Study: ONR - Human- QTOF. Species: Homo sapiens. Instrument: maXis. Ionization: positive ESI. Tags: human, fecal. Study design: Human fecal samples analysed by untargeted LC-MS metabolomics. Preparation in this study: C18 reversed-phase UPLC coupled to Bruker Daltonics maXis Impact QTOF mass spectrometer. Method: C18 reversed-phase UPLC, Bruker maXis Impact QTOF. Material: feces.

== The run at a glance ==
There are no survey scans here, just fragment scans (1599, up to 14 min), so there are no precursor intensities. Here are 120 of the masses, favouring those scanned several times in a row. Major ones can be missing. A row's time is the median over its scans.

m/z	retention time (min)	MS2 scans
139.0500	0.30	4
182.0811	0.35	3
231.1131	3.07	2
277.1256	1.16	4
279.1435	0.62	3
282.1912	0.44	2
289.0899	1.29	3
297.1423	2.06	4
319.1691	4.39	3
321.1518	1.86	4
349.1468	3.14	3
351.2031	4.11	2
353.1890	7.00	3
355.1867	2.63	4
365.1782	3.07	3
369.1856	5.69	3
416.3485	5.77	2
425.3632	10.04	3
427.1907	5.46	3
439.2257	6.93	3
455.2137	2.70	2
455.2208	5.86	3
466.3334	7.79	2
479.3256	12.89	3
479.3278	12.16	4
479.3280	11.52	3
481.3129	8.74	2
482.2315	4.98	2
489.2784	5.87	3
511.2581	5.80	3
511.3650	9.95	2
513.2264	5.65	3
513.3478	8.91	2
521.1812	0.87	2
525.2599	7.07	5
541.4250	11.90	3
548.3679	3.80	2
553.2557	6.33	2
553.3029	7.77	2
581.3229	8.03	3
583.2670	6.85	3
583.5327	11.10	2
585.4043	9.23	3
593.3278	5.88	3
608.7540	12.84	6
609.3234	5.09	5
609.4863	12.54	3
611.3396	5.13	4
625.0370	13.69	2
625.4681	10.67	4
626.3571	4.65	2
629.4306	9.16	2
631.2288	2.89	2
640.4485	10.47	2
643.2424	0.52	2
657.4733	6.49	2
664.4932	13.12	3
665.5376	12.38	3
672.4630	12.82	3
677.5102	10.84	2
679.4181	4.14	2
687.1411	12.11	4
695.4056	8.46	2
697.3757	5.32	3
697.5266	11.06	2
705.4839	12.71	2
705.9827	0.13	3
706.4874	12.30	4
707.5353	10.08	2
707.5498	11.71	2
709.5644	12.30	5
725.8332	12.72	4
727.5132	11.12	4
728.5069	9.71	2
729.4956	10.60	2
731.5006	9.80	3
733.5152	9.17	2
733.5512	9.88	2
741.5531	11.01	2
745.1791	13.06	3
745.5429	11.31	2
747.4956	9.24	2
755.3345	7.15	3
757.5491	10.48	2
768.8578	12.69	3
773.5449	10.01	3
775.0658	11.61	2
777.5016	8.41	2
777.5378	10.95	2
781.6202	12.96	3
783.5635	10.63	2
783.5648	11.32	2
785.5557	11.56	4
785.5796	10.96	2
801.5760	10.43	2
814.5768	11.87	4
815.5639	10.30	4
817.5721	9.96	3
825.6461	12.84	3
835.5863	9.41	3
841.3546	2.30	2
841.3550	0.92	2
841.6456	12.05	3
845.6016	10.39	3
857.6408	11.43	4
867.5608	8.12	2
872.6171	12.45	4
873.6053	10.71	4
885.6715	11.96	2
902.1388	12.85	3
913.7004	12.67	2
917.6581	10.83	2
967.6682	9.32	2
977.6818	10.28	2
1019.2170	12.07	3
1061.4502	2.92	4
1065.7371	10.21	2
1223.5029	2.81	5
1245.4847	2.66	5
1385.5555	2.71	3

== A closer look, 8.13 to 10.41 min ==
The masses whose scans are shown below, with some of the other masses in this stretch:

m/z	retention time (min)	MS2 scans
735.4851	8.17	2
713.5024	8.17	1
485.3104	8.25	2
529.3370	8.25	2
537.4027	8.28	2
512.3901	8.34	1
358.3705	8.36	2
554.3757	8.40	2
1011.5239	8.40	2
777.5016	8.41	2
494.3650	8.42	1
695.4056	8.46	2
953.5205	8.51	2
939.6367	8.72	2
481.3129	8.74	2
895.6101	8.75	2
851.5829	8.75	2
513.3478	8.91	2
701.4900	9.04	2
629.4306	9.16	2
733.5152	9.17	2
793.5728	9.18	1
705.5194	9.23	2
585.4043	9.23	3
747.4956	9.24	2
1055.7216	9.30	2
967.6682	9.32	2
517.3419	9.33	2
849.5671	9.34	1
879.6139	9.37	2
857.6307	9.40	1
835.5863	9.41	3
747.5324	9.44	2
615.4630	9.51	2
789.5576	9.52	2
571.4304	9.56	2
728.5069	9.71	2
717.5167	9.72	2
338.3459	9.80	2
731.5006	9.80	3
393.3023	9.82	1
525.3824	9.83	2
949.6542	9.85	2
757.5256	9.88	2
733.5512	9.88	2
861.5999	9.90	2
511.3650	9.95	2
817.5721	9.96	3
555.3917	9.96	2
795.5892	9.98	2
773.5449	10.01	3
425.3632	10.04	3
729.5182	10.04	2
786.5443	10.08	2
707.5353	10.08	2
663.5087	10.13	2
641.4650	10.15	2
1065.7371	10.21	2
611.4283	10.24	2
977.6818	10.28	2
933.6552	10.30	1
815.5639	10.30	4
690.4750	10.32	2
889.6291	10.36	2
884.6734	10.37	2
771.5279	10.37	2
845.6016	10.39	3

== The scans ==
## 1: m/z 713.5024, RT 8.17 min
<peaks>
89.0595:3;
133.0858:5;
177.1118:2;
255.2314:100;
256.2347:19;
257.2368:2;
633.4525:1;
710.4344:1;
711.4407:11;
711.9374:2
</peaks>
Assigned ions: 255.2314 C16H31O2+, 133.0858 C6H13O3+. Likely CCCCCCCCCCCCCC(=O)OCCOCCOCCOCCOCCOCCOCCOCCOCCOCCOCCO or a close isomer (C36H72O13, [M+H]+). Estimated probability 0.71.

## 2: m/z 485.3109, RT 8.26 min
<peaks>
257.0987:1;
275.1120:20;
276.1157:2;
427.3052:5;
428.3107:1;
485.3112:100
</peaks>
Likely formula C24H46O8 ([M+Na]+, ion C24H46NaO8+). Estimated probability 0.91.
Possible structures for C24H46O8 [M+Na]+ (probability): CCCCCCCCCCCCCC(=O)OCCOCCOCCOCCOCC(=O)O (in silico), p=0.21 | other, p=0.79

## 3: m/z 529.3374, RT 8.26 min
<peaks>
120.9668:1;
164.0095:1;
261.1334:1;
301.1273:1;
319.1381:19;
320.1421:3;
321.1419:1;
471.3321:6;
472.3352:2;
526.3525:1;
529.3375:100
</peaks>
Likely formula C26H50O9 ([M+Na]+, ion C26H50NaO9+). Estimated probability 0.97.
Possible structures for C26H50O9 [M+Na]+ (probability): CCCCCCCCCCCCCC(=O)OCCOCCOCCOCCOCCOCC(=O)O (in silico), p=0.21 | other, p=0.79

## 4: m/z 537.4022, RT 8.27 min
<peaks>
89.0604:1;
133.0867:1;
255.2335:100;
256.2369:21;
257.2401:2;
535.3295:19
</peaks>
Tentatively CCCCCCCCCCCCCC(=O)OCCOCCOCCOCCOCCOCCOCCO or a related isomer (C28H56O9, [M+H]+). Estimated probability 0.68. Class: Fatty Acyls.

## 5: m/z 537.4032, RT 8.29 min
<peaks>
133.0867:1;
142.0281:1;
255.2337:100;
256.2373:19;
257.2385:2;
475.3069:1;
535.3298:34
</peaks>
Tentatively CCCCCCCCCCCCCC(=O)OCCOCCOCCOCCOCCOCCOCCO or a related isomer (C28H56O9, [M+H]+). Estimated probability 0.67. Class: Fatty Acyls.

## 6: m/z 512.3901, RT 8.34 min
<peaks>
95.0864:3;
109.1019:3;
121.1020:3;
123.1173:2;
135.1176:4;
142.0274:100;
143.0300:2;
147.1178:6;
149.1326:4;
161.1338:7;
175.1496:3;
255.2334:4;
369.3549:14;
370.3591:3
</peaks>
Assigned product ions: 369.3549 C27H45+, 161.1338 C12H17+, 147.1178 C11H15+, 135.1176 C10H15+. Likely formula C29H54NO4P ([M+H]+, ion C29H55NO4P+). Estimated probability 0.80. Class: Steroids and steroid derivatives.
Possible structures for C29H54NO4P [M+H]+ (probability): CC(C)CCCC(C)C1CCC2C3CCC4CC(OP(=O)(O)OCCN)CCC4(C)C3CCC12C (in silico), p=0.16 | other, p=0.84

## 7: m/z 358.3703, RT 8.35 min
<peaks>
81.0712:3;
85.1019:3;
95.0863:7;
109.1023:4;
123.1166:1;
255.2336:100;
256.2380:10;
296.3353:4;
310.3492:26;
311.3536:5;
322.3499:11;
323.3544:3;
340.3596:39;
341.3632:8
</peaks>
The ion is C22H48NO2+. This scan alone may not settle the call. Much of the strong signal is not assigned to this ion.

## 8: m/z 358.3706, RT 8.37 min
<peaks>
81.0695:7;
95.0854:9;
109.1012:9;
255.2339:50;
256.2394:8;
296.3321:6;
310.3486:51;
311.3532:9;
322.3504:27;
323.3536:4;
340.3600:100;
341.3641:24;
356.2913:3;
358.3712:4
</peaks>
Likely formula C22H47NO2 ([M+H]+, ion C22H48NO2+). Estimated probability 0.96.

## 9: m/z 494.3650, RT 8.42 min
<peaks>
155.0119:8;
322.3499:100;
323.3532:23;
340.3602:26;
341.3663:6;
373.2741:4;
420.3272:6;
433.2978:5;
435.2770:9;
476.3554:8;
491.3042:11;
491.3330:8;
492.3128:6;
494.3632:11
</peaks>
Tentatively the lipid LPE O-20:1 (C25H52NO6P, [M+H]+). This scan alone may not settle the call. Estimated probability 0.56.

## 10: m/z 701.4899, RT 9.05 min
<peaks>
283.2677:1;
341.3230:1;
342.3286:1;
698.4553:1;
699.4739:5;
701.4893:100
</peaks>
Ion formula probably C36H72NNaO8P+. What was isolated is the M+1 isotope of that ion.

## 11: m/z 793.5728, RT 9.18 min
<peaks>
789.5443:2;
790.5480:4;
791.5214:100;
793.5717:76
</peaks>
The ion is C44H83NaO8P+. Another ion of the same compound would help confirm this.

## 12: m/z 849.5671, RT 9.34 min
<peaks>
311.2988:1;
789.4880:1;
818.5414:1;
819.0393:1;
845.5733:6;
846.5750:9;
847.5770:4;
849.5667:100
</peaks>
Ion formula probably C42H84NNaO12P+. What was isolated is the M+1 isotope of that ion.

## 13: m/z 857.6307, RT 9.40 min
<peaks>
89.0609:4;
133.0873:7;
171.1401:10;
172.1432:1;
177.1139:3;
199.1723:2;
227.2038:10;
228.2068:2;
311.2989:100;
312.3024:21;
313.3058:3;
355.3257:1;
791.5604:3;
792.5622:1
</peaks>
Likely formula C44H88O15 ([M+H]+, ion C44H89O15+). Much of the strong signal is not assigned to this ion.

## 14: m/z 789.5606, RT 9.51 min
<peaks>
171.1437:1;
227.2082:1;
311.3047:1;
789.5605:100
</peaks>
Ion formula probably C48H78NaO7+. Another ion of the same compound would help confirm this.

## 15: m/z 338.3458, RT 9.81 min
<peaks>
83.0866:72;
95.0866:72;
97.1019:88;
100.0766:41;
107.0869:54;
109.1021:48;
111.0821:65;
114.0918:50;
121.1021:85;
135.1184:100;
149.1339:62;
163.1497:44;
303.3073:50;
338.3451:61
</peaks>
Peaks explained: 135.1184 C10H15+, 121.1021 C9H13+, 111.0821 C7H11O+, 97.1019 C7H13+, 95.0866 C7H11+, 83.0866 C6H11+. Tentatively the lipid FA 22:1 amide (C22H43NO, [M+H]+). Estimated probability 0.98.

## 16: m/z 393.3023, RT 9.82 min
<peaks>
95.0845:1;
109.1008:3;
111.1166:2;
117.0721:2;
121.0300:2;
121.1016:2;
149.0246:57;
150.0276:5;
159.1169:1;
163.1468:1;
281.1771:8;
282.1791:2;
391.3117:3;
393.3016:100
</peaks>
Likely formula C22H42O4 ([M+Na]+, ion C22H42NaO4+).

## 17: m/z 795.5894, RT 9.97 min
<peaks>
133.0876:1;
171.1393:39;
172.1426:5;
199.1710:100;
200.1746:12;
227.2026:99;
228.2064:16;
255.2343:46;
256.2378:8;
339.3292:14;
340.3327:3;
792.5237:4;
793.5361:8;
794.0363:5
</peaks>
Fragments: 255.2343 C16H31O2+, 227.2026 C14H27O2+, 199.1710 C12H23O2+, 171.1393 C10H19O2+. Tentatively CCCCCCCCCCCC(=O)OCCOCCOCCOCCOCCOCCOCCOCCOCCOCCOC(=O)CCCCCCCCC or a related isomer (C42H82O13, [M+H]+). Estimated probability 0.67.

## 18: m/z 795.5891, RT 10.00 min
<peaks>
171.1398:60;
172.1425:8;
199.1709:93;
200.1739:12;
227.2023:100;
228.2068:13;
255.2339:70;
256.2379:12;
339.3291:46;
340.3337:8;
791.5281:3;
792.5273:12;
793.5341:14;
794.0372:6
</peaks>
Assigned product ions: 255.2339 C16H31O2+, 227.2023 C14H27O2+, 199.1709 C12H23O2+. Tentatively CCCCCCCCCCCC(=O)OCCOCCOCCOCCOCCOCCOCCOCCOCCOCCOC(=O)CCCCCCCCC or a related isomer (C42H82O13, [M+H]+). Estimated probability 0.65.

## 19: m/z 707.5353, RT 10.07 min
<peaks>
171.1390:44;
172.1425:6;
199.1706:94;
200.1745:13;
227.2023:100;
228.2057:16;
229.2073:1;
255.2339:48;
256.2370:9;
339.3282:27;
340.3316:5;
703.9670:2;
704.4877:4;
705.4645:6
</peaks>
Ion formula probably C38H75O11+. Estimated probability 0.54.
Possible structures for C38H74O11 [M+H]+ (probability): CCCCCCCCCCCCCC(=O)OCCOCCOCCOCCOCCOCCOCCOCCOC(=O)CCCCCCC (in silico), p=0.14 | other, p=0.86

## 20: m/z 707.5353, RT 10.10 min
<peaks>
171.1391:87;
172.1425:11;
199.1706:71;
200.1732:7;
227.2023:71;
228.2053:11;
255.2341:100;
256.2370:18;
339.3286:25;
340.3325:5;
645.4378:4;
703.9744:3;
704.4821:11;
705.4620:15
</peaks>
Assigned ions: 255.2341 C16H31O2+, 227.2023 C14H27O2+, 199.1706 C12H23O2+, 171.1391 C10H19O2+. Ion formula probably C38H75O11+. Estimated probability 0.54.
Possible structures for C38H74O11 [M+H]+ (probability): CCCCCCCCCCCCCC(=O)OCCOCCOCCOCCOCCOCCOCCOCCOC(=O)CCCCCCC (in silico), p=0.14 | other, p=0.86

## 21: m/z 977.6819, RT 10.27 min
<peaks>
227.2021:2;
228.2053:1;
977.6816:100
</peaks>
Likely formula C50H98O16 ([M+Na]+, ion C50H98NaO16+). Another ion of the same compound would help confirm this. Estimated probability 0.82.

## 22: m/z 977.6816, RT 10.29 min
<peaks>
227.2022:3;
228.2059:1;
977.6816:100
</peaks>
Likely formula C50H98O16 ([M+Na]+, ion C50H98NaO16+). Another ion of the same compound would help confirm this. Estimated probability 0.74.

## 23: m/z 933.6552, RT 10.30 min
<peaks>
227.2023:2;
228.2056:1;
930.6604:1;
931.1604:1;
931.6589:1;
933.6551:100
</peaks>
Ion formula probably C48H94NaO15+. Another ion of the same compound would help confirm this.

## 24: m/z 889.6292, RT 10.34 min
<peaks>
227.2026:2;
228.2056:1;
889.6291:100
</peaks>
Tentatively CCCCCCCCCCCCCCCC(=O)OCCOCCOCCOCCOCCOCCOCCOCCOCCOCCOCCOC(=O)CCCCCCC or a related isomer (C46H90O14, [M+Na]+). Another ion of the same compound would help confirm this. Estimated probability 0.52.

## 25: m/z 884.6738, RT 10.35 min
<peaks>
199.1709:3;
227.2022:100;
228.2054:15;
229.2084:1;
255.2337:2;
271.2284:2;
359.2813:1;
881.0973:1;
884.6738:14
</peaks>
Comes out with scan 24, and the two masses fit one molecule, C46H90O14, as [M+Na]+ there and [M+NH4]+ here. The ion is then C46H94NO14+.

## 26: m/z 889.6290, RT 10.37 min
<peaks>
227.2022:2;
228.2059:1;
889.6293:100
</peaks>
Tentatively CCCCCCCCCCCCCCCC(=O)OCCOCCOCCOCCOCCOCCOCCOCCOCCOCCOCCOC(=O)CCCCCCC or a related isomer (C46H90O14, [M+Na]+). Another ion of the same compound would help confirm this. Estimated probability 0.51.

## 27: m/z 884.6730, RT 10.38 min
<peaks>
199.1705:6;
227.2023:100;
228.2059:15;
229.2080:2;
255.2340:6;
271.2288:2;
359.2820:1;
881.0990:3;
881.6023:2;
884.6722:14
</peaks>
Appears at about the same time as scan 24, and the two masses fit one molecule, C46H90O14, as [M+Na]+ there and [M+NH4]+ here. So this ion is probably C46H94NO14+.

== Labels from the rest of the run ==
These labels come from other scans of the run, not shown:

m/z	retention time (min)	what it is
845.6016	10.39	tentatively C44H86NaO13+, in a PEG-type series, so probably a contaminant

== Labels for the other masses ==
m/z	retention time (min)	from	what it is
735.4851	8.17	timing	probably [M+Na]+ of the molecule that gives 713.5024 (C36H72O13), usually a lab contaminant
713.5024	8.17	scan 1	likely CCCCCCCCCCCCCC(=O)OCCOCCOCCOCCOCCOCCOCCOCCOCCOCCOCCO or an isomer, C36H72O13 [M+H]+, usually a lab contaminant
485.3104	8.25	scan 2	probably C24H46O8 [M+Na]+
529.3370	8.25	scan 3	probably C26H50O9 [M+Na]+
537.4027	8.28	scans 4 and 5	tentatively CCCCCCCCCCCCCC(=O)OCCOCCOCCOCCOCCOCCOCCO or an isomer, C28H56O9 [M+H]+, usually a lab contaminant
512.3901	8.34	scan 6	probably C29H54NO4P [M+H]+
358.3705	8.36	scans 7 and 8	probably C22H47NO2 [M+H]+
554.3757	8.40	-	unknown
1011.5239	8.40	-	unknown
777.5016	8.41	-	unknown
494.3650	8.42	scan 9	tentatively LPE O-20:1, C25H52NO6P [M+H]+
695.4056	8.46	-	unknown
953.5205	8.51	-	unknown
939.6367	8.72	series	probably an ethoxylated polymer, in a series 44.026 Da apart in neutral mass
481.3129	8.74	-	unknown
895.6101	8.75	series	probably an ethoxylated polymer, in a series 44.026 Da apart in neutral mass
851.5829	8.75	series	probably an ethoxylated polymer, in a series 44.026 Da apart in neutral mass
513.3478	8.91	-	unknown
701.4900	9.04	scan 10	perhaps an isotope peak of C36H72NNaO8P+
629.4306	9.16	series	probably an ethoxylated polymer, in a series 44.026 Da apart in neutral mass
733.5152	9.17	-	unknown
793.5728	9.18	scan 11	probably C44H83NaO8P+
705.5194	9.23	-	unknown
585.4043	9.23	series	probably an ethoxylated polymer, in a series 44.026 Da apart in neutral mass
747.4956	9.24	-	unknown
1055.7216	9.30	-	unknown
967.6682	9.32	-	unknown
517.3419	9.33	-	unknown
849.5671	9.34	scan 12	perhaps an isotope peak of C42H84NNaO12P+, in a PEG-type series, so probably a contaminant
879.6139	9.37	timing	probably [M+Na]+ of the molecule that gives 857.6307 (C44H88O15)
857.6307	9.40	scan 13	probably C44H88O15 [M+H]+ (the spectrum may be mixed)
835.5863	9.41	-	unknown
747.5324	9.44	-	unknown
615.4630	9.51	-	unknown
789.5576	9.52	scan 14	tentatively C48H78NaO7+
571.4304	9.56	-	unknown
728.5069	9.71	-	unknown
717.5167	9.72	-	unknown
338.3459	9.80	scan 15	tentatively FA 22:1 amide, C22H43NO [M+H]+, usually a lab contaminant
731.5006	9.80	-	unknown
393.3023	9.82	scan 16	probably C22H42O4 [M+Na]+
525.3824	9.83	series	probably an ethoxylated polymer, in a series 44.026 Da apart in neutral mass
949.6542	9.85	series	probably an ethoxylated polymer, in a series 44.026 Da apart in neutral mass
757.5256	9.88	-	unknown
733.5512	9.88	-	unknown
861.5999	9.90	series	probably an ethoxylated polymer, in a series 44.026 Da apart in neutral mass
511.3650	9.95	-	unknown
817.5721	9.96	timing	probably [M+Na]+ of the molecule that gives 795.5892 (C42H82O13), usually a lab contaminant
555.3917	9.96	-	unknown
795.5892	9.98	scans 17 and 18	tentatively CCCCCCCCCCCC(=O)OCCOCCOCCOCCOCCOCCOCCOCCOCCOCCOC(=O)CCCCCCCCC or an isomer, C42H82O13 [M+H]+, usually a lab contaminant
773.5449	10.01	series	probably an ethoxylated polymer, in a series 44.026 Da apart in neutral mass
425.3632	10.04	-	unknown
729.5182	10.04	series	probably an ethoxylated polymer, in a series 44.026 Da apart in neutral mass
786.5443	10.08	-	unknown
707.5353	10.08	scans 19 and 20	tentatively C38H75O11+
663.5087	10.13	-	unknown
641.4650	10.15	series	probably an ethoxylated polymer, in a series 44.026 Da apart in neutral mass
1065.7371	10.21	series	probably an ethoxylated polymer, in a series 44.026 Da apart in neutral mass
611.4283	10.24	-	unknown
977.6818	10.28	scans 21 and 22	probably C50H98O16 [M+Na]+, in a PEG-type series, so probably a contaminant
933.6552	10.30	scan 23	tentatively C48H94NaO15+, in a PEG-type series, so probably a contaminant
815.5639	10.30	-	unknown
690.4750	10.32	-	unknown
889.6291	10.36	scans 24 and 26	tentatively CCCCCCCCCCCCCCCC(=O)OCCOCCOCCOCCOCCOCCOCCOCCOCCOCCOCCOC(=O)CCCCCCC or an isomer, C46H90O14 [M+Na]+, usually a lab contaminant
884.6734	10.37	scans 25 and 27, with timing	probably [M+NH4]+ of the molecule that gives 889.6291 (C46H90O14), usually a lab contaminant
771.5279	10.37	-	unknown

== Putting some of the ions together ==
- At 8.17 min, 2 masses probably come from one molecule, likely CCCCCCCCCCCCCC(=O)OCCOCCOCCOCCOCCOCCOCCOCCOCCOCCOCCO or an isomer (C36H72O13), usually a lab contaminant: 713.5024 [M+H]+ and 735.4851 [M+Na]+.
- At 9.40 min, 2 masses probably come from one molecule, C44H88O15: 857.6307 [M+H]+ and 879.6139 [M+Na]+.
- At 9.98 min, 2 masses probably come from one molecule, tentatively CCCCCCCCCCCC(=O)OCCOCCOCCOCCOCCOCCOCCOCCOCCOCCOC(=O)CCCCCCCCC or an isomer (C42H82O13), usually a lab contaminant: 795.5892 [M+H]+ and 817.5721 [M+Na]+.
- At 10.36 min, 2 masses probably come from one molecule, tentatively CCCCCCCCCCCCCCCC(=O)OCCOCCOCCOCCOCCOCCOCCOCCOCCOCCOCCOC(=O)CCCCCCC or an isomer (C46H90O14), usually a lab contaminant: 889.6291 [M+Na]+ and 884.6734 [M+NH4]+.